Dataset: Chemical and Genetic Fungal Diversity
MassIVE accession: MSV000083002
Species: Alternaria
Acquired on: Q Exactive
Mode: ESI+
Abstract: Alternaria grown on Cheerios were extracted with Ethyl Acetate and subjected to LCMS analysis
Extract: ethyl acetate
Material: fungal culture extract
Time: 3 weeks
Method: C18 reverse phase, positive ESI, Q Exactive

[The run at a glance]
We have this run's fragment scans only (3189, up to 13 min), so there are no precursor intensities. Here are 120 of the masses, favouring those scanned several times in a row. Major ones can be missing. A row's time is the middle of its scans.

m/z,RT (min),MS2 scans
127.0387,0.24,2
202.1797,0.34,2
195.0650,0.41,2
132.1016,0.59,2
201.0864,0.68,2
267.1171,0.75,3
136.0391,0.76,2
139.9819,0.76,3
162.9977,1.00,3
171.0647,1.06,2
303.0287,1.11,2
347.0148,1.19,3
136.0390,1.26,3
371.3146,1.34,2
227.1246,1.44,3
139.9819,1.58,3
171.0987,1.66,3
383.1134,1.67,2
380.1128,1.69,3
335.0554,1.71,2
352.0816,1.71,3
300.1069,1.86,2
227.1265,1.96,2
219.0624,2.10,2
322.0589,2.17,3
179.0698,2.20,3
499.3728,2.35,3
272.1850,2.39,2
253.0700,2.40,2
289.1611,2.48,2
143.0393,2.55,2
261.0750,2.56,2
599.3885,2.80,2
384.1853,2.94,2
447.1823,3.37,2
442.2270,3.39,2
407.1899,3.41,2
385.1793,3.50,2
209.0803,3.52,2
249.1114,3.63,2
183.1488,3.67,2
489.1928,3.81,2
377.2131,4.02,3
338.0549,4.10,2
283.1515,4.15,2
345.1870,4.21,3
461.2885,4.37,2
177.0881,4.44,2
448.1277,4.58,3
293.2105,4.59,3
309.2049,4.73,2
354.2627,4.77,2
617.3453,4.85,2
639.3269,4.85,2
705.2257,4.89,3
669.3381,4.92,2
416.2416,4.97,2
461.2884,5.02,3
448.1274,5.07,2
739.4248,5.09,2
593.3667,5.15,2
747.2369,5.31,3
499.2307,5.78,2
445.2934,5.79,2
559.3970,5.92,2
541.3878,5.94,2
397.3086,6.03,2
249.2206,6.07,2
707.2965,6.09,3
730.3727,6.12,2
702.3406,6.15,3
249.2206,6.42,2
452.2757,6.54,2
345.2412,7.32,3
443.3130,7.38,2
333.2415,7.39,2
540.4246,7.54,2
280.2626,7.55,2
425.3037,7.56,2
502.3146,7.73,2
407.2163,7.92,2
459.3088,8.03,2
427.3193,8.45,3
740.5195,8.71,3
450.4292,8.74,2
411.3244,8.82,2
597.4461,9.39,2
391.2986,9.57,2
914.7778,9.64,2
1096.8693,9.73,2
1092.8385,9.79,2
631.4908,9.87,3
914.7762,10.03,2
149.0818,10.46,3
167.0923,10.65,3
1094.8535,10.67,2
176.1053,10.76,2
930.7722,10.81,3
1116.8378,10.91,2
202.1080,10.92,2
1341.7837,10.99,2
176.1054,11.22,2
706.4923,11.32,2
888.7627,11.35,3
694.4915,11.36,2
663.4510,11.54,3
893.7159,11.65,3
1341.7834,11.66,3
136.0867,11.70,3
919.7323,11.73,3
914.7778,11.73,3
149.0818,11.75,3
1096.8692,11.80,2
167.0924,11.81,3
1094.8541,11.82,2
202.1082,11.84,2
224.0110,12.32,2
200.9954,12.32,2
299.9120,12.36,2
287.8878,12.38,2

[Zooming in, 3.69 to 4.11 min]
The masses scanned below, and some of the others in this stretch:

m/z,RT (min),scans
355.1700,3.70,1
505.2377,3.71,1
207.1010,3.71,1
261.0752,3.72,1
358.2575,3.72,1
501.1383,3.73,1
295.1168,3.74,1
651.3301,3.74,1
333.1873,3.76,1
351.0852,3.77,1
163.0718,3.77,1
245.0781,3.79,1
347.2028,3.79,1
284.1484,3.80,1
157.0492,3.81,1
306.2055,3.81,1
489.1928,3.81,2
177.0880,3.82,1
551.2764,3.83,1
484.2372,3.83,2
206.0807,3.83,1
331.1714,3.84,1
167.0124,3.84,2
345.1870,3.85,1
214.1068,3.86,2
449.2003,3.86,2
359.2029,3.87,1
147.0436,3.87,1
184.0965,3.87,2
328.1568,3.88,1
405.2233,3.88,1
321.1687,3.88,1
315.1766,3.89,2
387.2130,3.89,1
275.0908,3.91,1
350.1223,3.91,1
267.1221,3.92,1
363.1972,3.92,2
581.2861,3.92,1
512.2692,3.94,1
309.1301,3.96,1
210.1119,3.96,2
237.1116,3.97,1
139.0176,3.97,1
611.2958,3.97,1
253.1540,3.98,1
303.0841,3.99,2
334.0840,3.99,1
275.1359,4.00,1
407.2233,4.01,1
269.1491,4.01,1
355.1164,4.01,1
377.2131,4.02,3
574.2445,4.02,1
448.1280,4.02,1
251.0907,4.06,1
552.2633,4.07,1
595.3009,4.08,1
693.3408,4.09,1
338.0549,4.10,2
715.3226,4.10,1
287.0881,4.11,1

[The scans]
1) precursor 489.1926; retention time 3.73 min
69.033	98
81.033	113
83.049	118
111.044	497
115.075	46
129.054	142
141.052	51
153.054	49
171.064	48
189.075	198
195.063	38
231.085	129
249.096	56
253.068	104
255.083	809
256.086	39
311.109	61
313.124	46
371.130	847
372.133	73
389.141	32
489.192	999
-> Likely formula C20H34O12 ([M+Na]+, ion C20H34NaO12+).
Fragment ions:
- 489.192 C20H34NaO12+ (precursor)
- 371.130 C15H24NaO9+ (C5H10O3 lost)
- 313.124 C13H22NaO7+ (C7H12O5 lost)
- 311.109 C13H20NaO7+ (C7H14O5 lost)
- 255.083 C10H16NaO6+
- 253.068 C10H14NaO6+
- 249.096 C10H17O7+
- 231.085 C10H15O6+
- 195.063 C8H12NaO4+
- 189.075 C8H13O5+
- 171.064 C8H11O4+
- 153.054 C8H9O3+
- 141.052 C5H10NaO3+
- 129.054 C6H9O3+
- 115.075 C6H11O2+
- 111.044 C6H7O2+
- 83.049 C5H7O+
- 81.033 C5H5O+
- 69.033 C4H5O+

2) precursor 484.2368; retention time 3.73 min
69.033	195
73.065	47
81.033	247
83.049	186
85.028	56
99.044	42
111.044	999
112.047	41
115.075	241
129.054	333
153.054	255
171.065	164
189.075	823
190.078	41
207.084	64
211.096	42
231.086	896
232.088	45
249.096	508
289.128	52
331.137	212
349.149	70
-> Appears at about the same time as scan 1, and the two masses fit one molecule, C20H34O12, as [M+Na]+ there and [M+NH4]+ here. That would make the ion C20H38NO12+.
Fragment ions:
- 349.149 C15H25O9+ (C5H13NO3 lost)
- 289.128 C13H21O7+ (C7H17NO5 lost)
- 249.096 C10H17O7+
- 231.086 C10H15O6+
- 211.096 C11H15O4+
- 189.075 C8H13O5+
- 171.065 C8H11O4+
- 153.054 C8H9O3+
- 129.054 C6H9O3+
- 115.075 C6H11O2+
- 111.044 C6H7O2+
- 99.044 C5H7O2+
- 85.028 C4H5O2+
- 83.049 C5H7O+
- 81.033 C5H5O+
- 73.065 C4H9O+
- 69.033 C4H5O+

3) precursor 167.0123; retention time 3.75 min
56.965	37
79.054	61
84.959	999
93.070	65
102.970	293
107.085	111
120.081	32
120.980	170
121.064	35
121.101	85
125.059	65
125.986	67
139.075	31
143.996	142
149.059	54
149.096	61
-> Reads as inorganic or metal-containing ion.

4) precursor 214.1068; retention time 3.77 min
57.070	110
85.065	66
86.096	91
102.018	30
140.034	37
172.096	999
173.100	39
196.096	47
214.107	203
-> Composition C10H16NO4+; not identified further.
Fragment ions:
- 214.107 C10H16NO4+ (precursor)
- 196.096 C10H14NO3+ (H2O lost)
- 172.096 C8H14NO3+ (C2H2O lost)
- 86.096 C5H12N+ (C5H4O4 lost)
- 85.065 C5H9O+ (C5H7NO3 lost)
- 57.070 C4H9+ (C6H7NO4 lost)

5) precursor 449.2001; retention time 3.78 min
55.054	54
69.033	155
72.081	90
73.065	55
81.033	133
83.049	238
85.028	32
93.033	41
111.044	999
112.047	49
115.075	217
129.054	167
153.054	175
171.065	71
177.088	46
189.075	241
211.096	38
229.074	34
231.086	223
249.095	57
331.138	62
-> Comes out with scan 1, and the two masses fit one molecule, C20H34O12, as [M+Na]+ there and [M+H-H2O]+ here. That would make the ion C20H33O11+.
Fragment ions:
- 331.138 C15H23O8+ (C5H10O3 lost)
- 249.095 C10H17O7+
- 231.086 C10H15O6+
- 189.075 C8H13O5+
- 171.065 C8H11O4+
- 153.054 C8H9O3+
- 129.054 C6H9O3+
- 115.075 C6H11O2+
- 111.044 C6H7O2+
- 93.033 C6H5O+
- 83.049 C5H7O+
- 81.033 C5H5O+
- 73.065 C4H9O+
- 69.033 C4H5O+
- 55.054 C4H7+

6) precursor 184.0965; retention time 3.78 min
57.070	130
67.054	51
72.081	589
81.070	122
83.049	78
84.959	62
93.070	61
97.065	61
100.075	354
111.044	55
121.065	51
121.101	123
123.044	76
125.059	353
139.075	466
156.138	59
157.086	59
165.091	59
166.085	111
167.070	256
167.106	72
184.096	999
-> Likely formula C9H13NO3 ([M+H]+, ion C9H14NO3+).
Fragment ions:
- 184.096 C9H14NO3+ (precursor)
- 167.070 C9H11O3+ (NH3 lost)
- 166.085 C9H12NO2+ (H2O lost)
- 157.086 C8H13O3+ (HCN lost)
- 139.075 C8H11O2+ (CH3NO lost)
- 125.059 C7H9O2+ (C2H5NO lost)
- 123.044 C7H7O2+ (C2H7NO lost)
- 121.065 C8H9O+ (CH5NO2 lost)
- 111.044 C6H7O2+ (C3H7NO lost)
- 100.075 C5H10NO+ (C4H4O2 lost)
- 97.065 C6H9O+ (C3H5NO2 lost)
- 93.070 C7H9+ (C2H5NO3 lost)
- 83.049 C5H7O+ (C4H7NO2 lost)
- 81.070 C6H9+ (C3H5NO3 lost)
- 72.081 C4H10N+ (C5H4O3 lost)
- 67.054 C5H7+ (C4H7NO3 lost)
- 57.070 C4H9+ (C5H5NO3 lost)
Structure candidates for C9H13NO3 [M+H]+, most likely first:
- 3-Aipta, CC(=O)C1=C(O)C(C(C)C)NC1=O, p=0.25
- 5-ethyl-3-(1-hydroxyethylidene)piperidine-2,4-dione, CCC1CNC(=O)C(=C(C)O)C1=O, p=0.09
- none of these, p=0.66

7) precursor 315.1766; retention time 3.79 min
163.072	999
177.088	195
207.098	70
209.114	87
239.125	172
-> Composition C12H23N6O4+; not identified further. This ion alone may not settle the call.
Fragment ions:
- 239.125 C9H15N6O2+ (C3H8O2 lost)
- 209.114 C8H13N6O+ (C4H10O3 lost)
- 163.072 C6H7N6+

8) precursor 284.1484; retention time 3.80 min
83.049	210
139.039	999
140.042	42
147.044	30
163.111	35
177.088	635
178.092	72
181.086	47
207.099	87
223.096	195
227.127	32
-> Composition C14H22NO5+; not identified further. A better scan would help confirm this.
Fragment ions:
- 223.096 C12H15O4+ (C2H7NO lost)
- 181.086 C10H13O3+ (C4H9NO2 lost)
- 139.039 C7H7O3+ (C7H15NO2 lost)
- 83.049 C5H7O+

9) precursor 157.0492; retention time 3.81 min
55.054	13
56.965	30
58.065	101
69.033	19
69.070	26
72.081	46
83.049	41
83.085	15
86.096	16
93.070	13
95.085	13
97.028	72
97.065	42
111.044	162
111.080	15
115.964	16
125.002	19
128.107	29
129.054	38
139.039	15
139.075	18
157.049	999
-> Likely formula C7H8O4 ([M+H]+, ion C7H9O4+).
Fragment ions:
- 157.049 C7H9O4+ (precursor)
- 139.039 C7H7O3+ (H2O lost)
- 129.054 C6H9O3+ (CO lost)
- 111.044 C6H7O2+ (CH2O2 lost)
- 97.028 C5H5O2+ (C2H4O2 lost)
- 83.049 C5H7O+ (C2H2O3 lost)
- 69.070 C5H9+ (C2O4 lost)
- 69.033 C4H5O+ (C3H4O3 lost)
- 55.054 C4H7+ (C3H2O4 lost)

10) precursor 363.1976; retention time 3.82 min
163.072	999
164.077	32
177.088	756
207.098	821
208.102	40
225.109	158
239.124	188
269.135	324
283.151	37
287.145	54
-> Likely formula C13H26N6O6 ([M+H]+, ion C13H27N6O6+). Likely class: Organonitrogen compounds.
Fragment ions:
- 287.145 C10H19N6O4+ (C3H8O2 lost)
- 269.135 C10H17N6O3+
- 177.088 C7H9N6+
- 163.072 C6H7N6+
Structure candidates for C13H26N6O6 [M+H]+, most likely first:
- COCN(CO)c1nc(N(CO)COC)nc(N(COC)COC)n1, p=0.46
- COCN(COC)c1nc(N(CO)CO)nc(N(COC)COC)n1, p=0.23
- none of these, p=0.31

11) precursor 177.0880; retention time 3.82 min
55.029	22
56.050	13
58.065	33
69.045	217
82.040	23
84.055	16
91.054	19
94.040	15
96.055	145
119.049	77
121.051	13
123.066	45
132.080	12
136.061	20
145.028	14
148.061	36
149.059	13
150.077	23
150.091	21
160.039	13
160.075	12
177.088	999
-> Likely formula C7H8N6 ([M+H]+, ion C7H9N6+).
Fragment ions:
- 177.088 C7H9N6+ (precursor)
- 150.077 C6H8N5+ (HCN lost)
- 148.061 C6H6N5+ (CH3N lost)
- 136.061 C5H6N5+ (C2H3N lost)
- 123.066 C5H7N4+ (C2H2N2 lost)
- 96.055 C4H6N3+ (C3H3N3 lost)
- 94.040 C4H4N3+ (C3H5N3 lost)
- 84.055 C3H6N3+ (C4H3N3 lost)
- 82.040 C3H4N3+ (C4H5N3 lost)
- 69.045 C3H5N2+ (C4H4N4 lost)
- 56.050 C3H6N+ (C4H3N5 lost)
- 55.029 C2H3N2+ (C5H6N4 lost)

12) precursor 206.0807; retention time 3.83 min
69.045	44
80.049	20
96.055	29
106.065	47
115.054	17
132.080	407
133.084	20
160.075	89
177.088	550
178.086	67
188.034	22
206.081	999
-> Tentative composition C11H12NO3+.
Fragment ions:
- 206.081 C11H12NO3+ (precursor)
- 178.086 C10H12NO2+ (CO lost)
- 160.075 C10H10NO+ (CH2O2 lost)
- 132.080 C9H10N+ (C2H2O3 lost)
- 106.065 C7H8N+ (C4H4O3 lost)

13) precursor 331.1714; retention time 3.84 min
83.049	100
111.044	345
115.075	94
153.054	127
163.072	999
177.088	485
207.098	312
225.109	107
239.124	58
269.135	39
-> Tentative composition C12H23N6O5+.
Fragment ions:
- 239.124 C9H15N6O2+ (C3H8O3 lost)
- 225.109 C8H13N6O2+ (C4H10O3 lost)
- 177.088 C7H9N6+
- 163.072 C6H7N6+
- 153.054 C8H9O3+ (C4H14N6O2 lost)
- 115.075 C6H11O2+
- 111.044 C6H7O2+
- 83.049 C5H7O+
Structure candidates, most likely first:
- COCN(COC)c1nc(NC=O)nc(N(COC)COC)n1 as [M+H]+, p=0.08
- COCN(CO)c1nc(N(CO)COC)nc(N(CO)COC)n1 as [M+H-H2O]+, p=0.06
- COCN(CO)c1nc(N(CO)CO)nc(N(COC)COC)n1 as [M+H-H2O]+, p=0.03
- none of these, p=0.83

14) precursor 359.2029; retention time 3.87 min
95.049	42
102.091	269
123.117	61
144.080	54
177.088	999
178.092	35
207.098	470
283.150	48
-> Tentative composition C14H27N6O5+.
Fragment ions:
- 283.150 C11H19N6O3+ (C3H8O2 lost)
- 177.088 C7H9N6+
- 144.080 C10H10N+
- 123.117 C9H15+
- 102.091 C5H12NO+
- 95.049 C6H7O+

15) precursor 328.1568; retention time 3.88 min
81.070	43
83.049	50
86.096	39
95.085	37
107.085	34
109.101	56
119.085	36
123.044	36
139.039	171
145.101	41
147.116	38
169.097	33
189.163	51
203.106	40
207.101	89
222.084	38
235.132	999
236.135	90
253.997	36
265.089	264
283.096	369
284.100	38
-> Tentative composition C16H26NO4S+. A better scan would help confirm this.
Fragment ions:
- 265.089 C14H17O3S+
- 235.132 C14H19O3+ (C2H7NOS lost)
- 207.101 C12H15O3+ (C4H11NOS lost)
- 203.106 C13H15O2+
- 189.163 C14H21+ (C2H5NO4S lost)
- 145.101 C11H13+ (C5H13NO4S lost)
- 139.039 C7H7O3+ (C9H19NOS lost)
- 109.101 C8H13+
- 83.049 C5H7O+
- 81.070 C6H9+

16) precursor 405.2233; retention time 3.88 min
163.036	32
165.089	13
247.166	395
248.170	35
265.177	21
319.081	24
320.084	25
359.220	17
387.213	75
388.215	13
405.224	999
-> Likely formula C21H34O6 ([M+Na]+, ion C21H34NaO6+). Likely class: Prenol lipids.
Fragment ions:
- 405.224 C21H34NaO6+ (precursor)
- 387.213 C21H32NaO5+ (H2O lost)
- 265.177 C14H26NaO3+ (C7H8O3 lost)
- 247.166 C14H24NaO2+ (C7H10O4 lost)
- 163.036 C7H8NaO3+
Structure candidates for C21H34O6 [M+Na]+, most likely first:
- BCA 6, CC(CCC(O)C(C)(C)O)C1=CCC(C)(O)C1CC1=C(O)C(O)CCC1=O, p=0.10
- Bicycloalternarene B, CC(=CCCC(C)(O)C1CC2=C(CCC(O)C2=O)O1)CCC(O)C(C)(C)O, p=0.05
- Bicycloalternarene A, CC(C)=CCCC(C)(O)C(O)CCC(C)(O)C1CC2=C(CCC(O)C2=O)O1, p=0.04
- none of these, p=0.81

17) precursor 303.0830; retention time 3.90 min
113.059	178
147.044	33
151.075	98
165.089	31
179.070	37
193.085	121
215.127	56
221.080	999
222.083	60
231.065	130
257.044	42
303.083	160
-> Tentative composition C14H16NaO6+.
Fragment ions:
- 303.083 C14H16NaO6+ (precursor)
- 231.065 C13H11O4+
- 221.080 C12H13O4+ (C2H3NaO2 lost)
- 193.085 C11H13O3+ (C3H3NaO3 lost)
- 151.075 C9H11O2+ (C5H5NaO4 lost)
- 113.059 C6H9O2+ (C8H7NaO4 lost)
Structure candidates for C14H16O6 [M+Na]+, most likely first:
- acetyl (E)-3-(3,4,5-trimethoxyphenyl)prop-2-enoate, COc1cc(C=CC(=O)OC(C)=O)cc(OC)c1OC, p=0.20
- none of these, p=0.80

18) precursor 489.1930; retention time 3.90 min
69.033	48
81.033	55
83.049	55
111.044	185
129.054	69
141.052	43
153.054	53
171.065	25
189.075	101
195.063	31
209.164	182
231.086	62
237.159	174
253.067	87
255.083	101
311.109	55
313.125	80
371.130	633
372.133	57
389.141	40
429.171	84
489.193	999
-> Likely formula C20H34O12 ([M+Na]+, ion C20H34NaO12+).
Fragment ions:
- 489.193 C20H34NaO12+ (precursor)
- 429.171 C18H30NaO10+ (C2H4O2 lost)
- 389.141 C15H26NaO10+ (C5H8O2 lost)
- 371.130 C15H24NaO9+ (C5H10O3 lost)
- 313.125 C13H22NaO7+ (C7H12O5 lost)
- 311.109 C13H20NaO7+ (C7H14O5 lost)
- 255.083 C10H16NaO6+
- 253.067 C10H14NaO6+
- 231.086 C10H15O6+
- 195.063 C8H12NaO4+
- 189.075 C8H13O5+
- 153.054 C8H9O3+
- 141.052 C5H10NaO3+
- 129.054 C6H9O3+
- 111.044 C6H7O2+
- 83.049 C5H7O+
- 81.033 C5H5O+
- 69.033 C4H5O+

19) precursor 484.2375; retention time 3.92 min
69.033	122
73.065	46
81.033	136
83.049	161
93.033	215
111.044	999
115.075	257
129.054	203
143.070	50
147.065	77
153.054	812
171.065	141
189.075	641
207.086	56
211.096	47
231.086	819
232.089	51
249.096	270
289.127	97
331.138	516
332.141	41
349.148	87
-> Appears at about the same time as scan 1, and together they fit one molecule, C20H34O12, as [M+Na]+ there and [M+NH4]+ here. The ion is then C20H38NO12+.
Fragment ions:
- 349.148 C15H25O9+ (C5H13NO3 lost)
- 289.127 C13H21O7+ (C7H17NO5 lost)
- 249.096 C10H17O7+
- 231.086 C10H15O6+
- 211.096 C11H15O4+
- 207.086 C8H15O6+
- 189.075 C8H13O5+
- 171.065 C8H11O4+
- 153.054 C8H9O3+
- 147.065 C6H11O4+
- 143.070 C7H11O3+
- 129.054 C6H9O3+
- 115.075 C6H11O2+
- 111.044 C6H7O2+
- 93.033 C6H5O+
- 83.049 C5H7O+
- 81.033 C5H5O+
- 73.065 C4H9O+
- 69.033 C4H5O+

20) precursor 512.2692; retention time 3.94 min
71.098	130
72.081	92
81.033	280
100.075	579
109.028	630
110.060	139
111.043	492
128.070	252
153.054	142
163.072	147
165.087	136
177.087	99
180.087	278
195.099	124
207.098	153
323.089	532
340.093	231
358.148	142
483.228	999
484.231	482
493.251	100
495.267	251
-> Tentative composition C22H42NO12+.
Fragment ions:
- 493.251 C22H39NO11+•
- 153.054 C8H9O3+
- 128.070 C6H10NO2+
- 111.043 C6H7O2+
- 110.060 C6H8NO+
- 109.028 C6H5O2+
- 100.075 C5H10NO+
- 81.033 C5H5O+
- 72.081 C4H10N+

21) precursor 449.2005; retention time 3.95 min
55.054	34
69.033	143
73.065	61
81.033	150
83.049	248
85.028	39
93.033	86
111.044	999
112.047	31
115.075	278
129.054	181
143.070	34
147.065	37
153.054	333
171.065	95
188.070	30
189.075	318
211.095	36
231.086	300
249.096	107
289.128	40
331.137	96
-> This mass peaks at the same time as that of scan 1, and together they fit one molecule, C20H34O12, as [M+Na]+ there and [M+H-H2O]+ here. So this ion is probably C20H33O11+.
Fragment ions:
- 331.137 C15H23O8+ (C5H10O3 lost)
- 289.128 C13H21O7+ (C7H12O4 lost)
- 249.096 C10H17O7+
- 231.086 C10H15O6+
- 189.075 C8H13O5+
- 171.065 C8H11O4+
- 153.054 C8H9O3+
- 129.054 C6H9O3+
- 115.075 C6H11O2+
- 111.044 C6H7O2+
- 93.033 C6H5O+
- 83.049 C5H7O+
- 81.033 C5H5O+
- 73.065 C4H9O+
- 69.033 C4H5O+

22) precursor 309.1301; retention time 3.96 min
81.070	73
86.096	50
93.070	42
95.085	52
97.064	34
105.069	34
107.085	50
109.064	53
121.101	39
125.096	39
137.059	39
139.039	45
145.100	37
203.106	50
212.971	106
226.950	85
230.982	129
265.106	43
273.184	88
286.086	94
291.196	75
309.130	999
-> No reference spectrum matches. Formula: undetermined. Small ions: 145.100 C11H13+, 139.039 C7H7O3+, 125.096 C8H13O+, 121.101 C9H13+, 109.064 C7H9O+, 107.085 C8H11+, 105.069 C8H9+, 97.064 C6H9O+, 95.085 C7H11+, 93.070 C7H9+, 86.096 C5H12N+, 81.070 C6H9+.

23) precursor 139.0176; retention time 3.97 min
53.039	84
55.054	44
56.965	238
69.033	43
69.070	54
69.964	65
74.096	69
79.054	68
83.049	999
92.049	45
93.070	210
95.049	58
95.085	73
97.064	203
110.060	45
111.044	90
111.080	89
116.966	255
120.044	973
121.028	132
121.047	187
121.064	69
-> Likely calcium adduct ion: CaC4H7N2O+. A better scan would help confirm this.

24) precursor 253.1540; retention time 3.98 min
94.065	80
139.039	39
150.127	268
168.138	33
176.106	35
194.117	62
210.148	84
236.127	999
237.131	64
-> Likely formula C13H20N2O3 ([M+H]+, ion C13H21N2O3+).
Fragment ions:
- 236.127 C13H18NO3+ (NH3 lost)
- 210.148 C12H20NO2+ (HNCO lost)
- 194.117 C11H16NO2+ (C2H5NO lost)
- 150.127 C10H16N+ (C3H5NO3 lost)
- 94.065 C6H8N+ (C7H13NO3 lost)

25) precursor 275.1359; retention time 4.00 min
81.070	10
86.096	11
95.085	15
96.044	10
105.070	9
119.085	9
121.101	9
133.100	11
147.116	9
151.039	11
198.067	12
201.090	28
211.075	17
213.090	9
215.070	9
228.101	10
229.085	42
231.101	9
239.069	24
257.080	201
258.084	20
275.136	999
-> Appears at about the same time as scan 24, and the two masses fit one molecule, C13H20N2O3, as [M+H]+ there and [M+Na]+ here. The ion is then C13H20N2NaO3+.

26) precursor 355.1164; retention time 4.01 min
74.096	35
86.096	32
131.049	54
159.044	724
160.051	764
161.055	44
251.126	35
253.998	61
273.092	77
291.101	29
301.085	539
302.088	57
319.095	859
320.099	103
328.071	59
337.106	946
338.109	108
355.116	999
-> Composition C20H19O6+; not identified further.
Fragment ions:
- 355.116 C20H19O6+ (precursor)
- 337.106 C20H17O5+ (H2O lost)
- 319.095 C20H15O4+ (2 H2O lost)
- 301.085 C20H13O3+ (3 H2O lost)
- 160.051 C10H8O2+•
- 159.044 C10H7O2+ (C10H12O4 lost)
- 131.049 C9H7O+

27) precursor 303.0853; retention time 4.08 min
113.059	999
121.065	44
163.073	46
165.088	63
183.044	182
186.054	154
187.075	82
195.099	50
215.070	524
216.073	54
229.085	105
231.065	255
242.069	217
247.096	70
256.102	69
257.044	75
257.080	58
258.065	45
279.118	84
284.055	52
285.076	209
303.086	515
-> Tentatively COc1cc(C=O)cc(-c2cc(C=O)cc(OC)c2O)c1O or a related isomer (C16H14O6, [M+H]+).
Fragment ions:
- 303.086 C16H15O6+ (precursor)
- 257.080 C15H13O4+ (CH2O2 lost)
- 257.044 C14H9O5+ (C2H6O lost)
- 247.096 C14H15O4+ (C2O2 lost)
- 231.065 C13H11O4+ (C3H4O2 lost)
- 229.085 C14H13O3+ (C2H2O3 lost)
- 215.070 C13H11O3+ (C3H4O3 lost)
- 187.075 C12H11O2+ (C4H4O4 lost)
- 183.044 C12H7O2+ (C4H8O4 lost)
- 121.065 C8H9O+ (C8H6O5 lost)
- 113.059 C6H9O2+ (C10H6O4 lost)
Structure candidates for C16H14O6 [M+H]+, most likely first:
- COc1cc(C=O)cc(-c2cc(C=O)cc(OC)c2O)c1O, p=0.42
- none of these, p=0.58

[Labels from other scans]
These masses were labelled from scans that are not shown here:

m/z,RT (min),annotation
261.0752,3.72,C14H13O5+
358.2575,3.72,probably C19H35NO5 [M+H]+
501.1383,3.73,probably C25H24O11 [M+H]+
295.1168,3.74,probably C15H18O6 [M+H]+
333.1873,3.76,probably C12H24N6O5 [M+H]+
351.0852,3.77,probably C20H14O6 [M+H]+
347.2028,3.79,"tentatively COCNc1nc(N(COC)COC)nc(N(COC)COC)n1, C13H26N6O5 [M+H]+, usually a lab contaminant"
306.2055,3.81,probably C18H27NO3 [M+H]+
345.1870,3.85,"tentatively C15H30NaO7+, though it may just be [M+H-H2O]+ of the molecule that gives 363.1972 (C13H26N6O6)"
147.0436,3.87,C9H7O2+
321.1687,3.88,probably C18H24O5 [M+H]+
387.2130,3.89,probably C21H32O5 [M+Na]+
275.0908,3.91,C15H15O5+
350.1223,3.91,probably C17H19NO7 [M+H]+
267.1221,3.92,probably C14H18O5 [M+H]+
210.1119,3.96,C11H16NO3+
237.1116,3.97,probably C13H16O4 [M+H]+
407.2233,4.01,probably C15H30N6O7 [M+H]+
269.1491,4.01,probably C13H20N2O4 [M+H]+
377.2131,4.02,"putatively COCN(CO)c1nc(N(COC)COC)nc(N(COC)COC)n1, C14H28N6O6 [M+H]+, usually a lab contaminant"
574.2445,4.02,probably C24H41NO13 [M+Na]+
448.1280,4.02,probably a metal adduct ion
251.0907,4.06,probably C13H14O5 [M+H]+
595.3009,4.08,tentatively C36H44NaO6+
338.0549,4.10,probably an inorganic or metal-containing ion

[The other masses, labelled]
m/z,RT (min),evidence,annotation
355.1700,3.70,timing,probably [M+Na]+ of the molecule that gives 333.1873 (C12H24N6O5)
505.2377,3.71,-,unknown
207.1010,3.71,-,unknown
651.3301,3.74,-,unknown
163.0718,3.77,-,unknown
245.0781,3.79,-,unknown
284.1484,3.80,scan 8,probably C14H22NO5+
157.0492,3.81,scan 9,probably C7H8O4 [M+H]+
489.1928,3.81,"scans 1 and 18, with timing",probably [M+Na]+ of the molecule that gives 484.2372 (C20H34O12)
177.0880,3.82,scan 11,probably C7H8N6 [M+H]+
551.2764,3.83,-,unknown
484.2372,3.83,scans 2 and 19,probably C20H34O12 [M+NH4]+
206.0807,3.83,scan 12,tentatively C11H12NO3+
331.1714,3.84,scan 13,tentatively C12H23N6O5+
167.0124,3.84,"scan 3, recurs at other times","probably an inorganic or metal-containing ion (perhaps background, or a peak's tail)"
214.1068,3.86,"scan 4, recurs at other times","C10H16NO4+ (perhaps background, or a peak's tail)"
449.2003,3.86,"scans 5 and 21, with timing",probably [M+H-H2O]+ of the molecule that gives 484.2372 (C20H34O12)
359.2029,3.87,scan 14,tentatively C14H27N6O5+
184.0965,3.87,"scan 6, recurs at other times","probably C9H13NO3 [M+H]+ (perhaps background, or a peak's tail)"
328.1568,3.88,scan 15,tentatively C16H26NO4S+
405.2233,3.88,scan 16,probably C21H34O6 [M+Na]+
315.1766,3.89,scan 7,probably C12H23N6O4+
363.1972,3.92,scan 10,probably C13H26N6O6 [M+H]+
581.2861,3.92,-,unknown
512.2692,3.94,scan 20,tentatively C22H42NO12+
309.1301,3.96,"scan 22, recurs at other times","unknown (perhaps background, or a peak's tail)"
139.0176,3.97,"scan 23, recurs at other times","probably a calcium adduct ion (perhaps background, or a peak's tail)"
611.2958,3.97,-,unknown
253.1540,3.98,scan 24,probably C13H20N2O3 [M+H]+
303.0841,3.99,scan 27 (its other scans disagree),"tentatively COc1cc(C=O)cc(-c2cc(C=O)cc(OC)c2O)c1O or an isomer, C16H14O6 [M+H]+"
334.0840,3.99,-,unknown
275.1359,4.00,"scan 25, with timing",probably [M+Na]+ of the molecule that gives 253.1540 (C13H20N2O3)
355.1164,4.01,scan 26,C20H19O6+
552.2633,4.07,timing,probably [M+H]+ of the molecule that gives 574.2445 (C24H41NO13)
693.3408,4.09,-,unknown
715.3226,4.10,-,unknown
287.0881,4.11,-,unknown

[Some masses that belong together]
- At 3.76 min, 2 masses probably come from one molecule, C12H24N6O5: 333.1873 [M+H]+ and 355.1700 [M+Na]+.
- At 3.83 min, 3 masses probably come from one molecule, C20H34O12: 484.2372 [M+NH4]+, 489.1928 [M+Na]+ and 449.2003 [M+H-H2O]+.
- At 3.98 min, 2 masses probably come from one molecule, C13H20N2O3: 253.1540 [M+H]+ and 275.1359 [M+Na]+.
- At 4.02 min, 2 masses probably come from one molecule, C24H41NO13: 574.2445 [M+Na]+ and 552.2633 [M+H]+.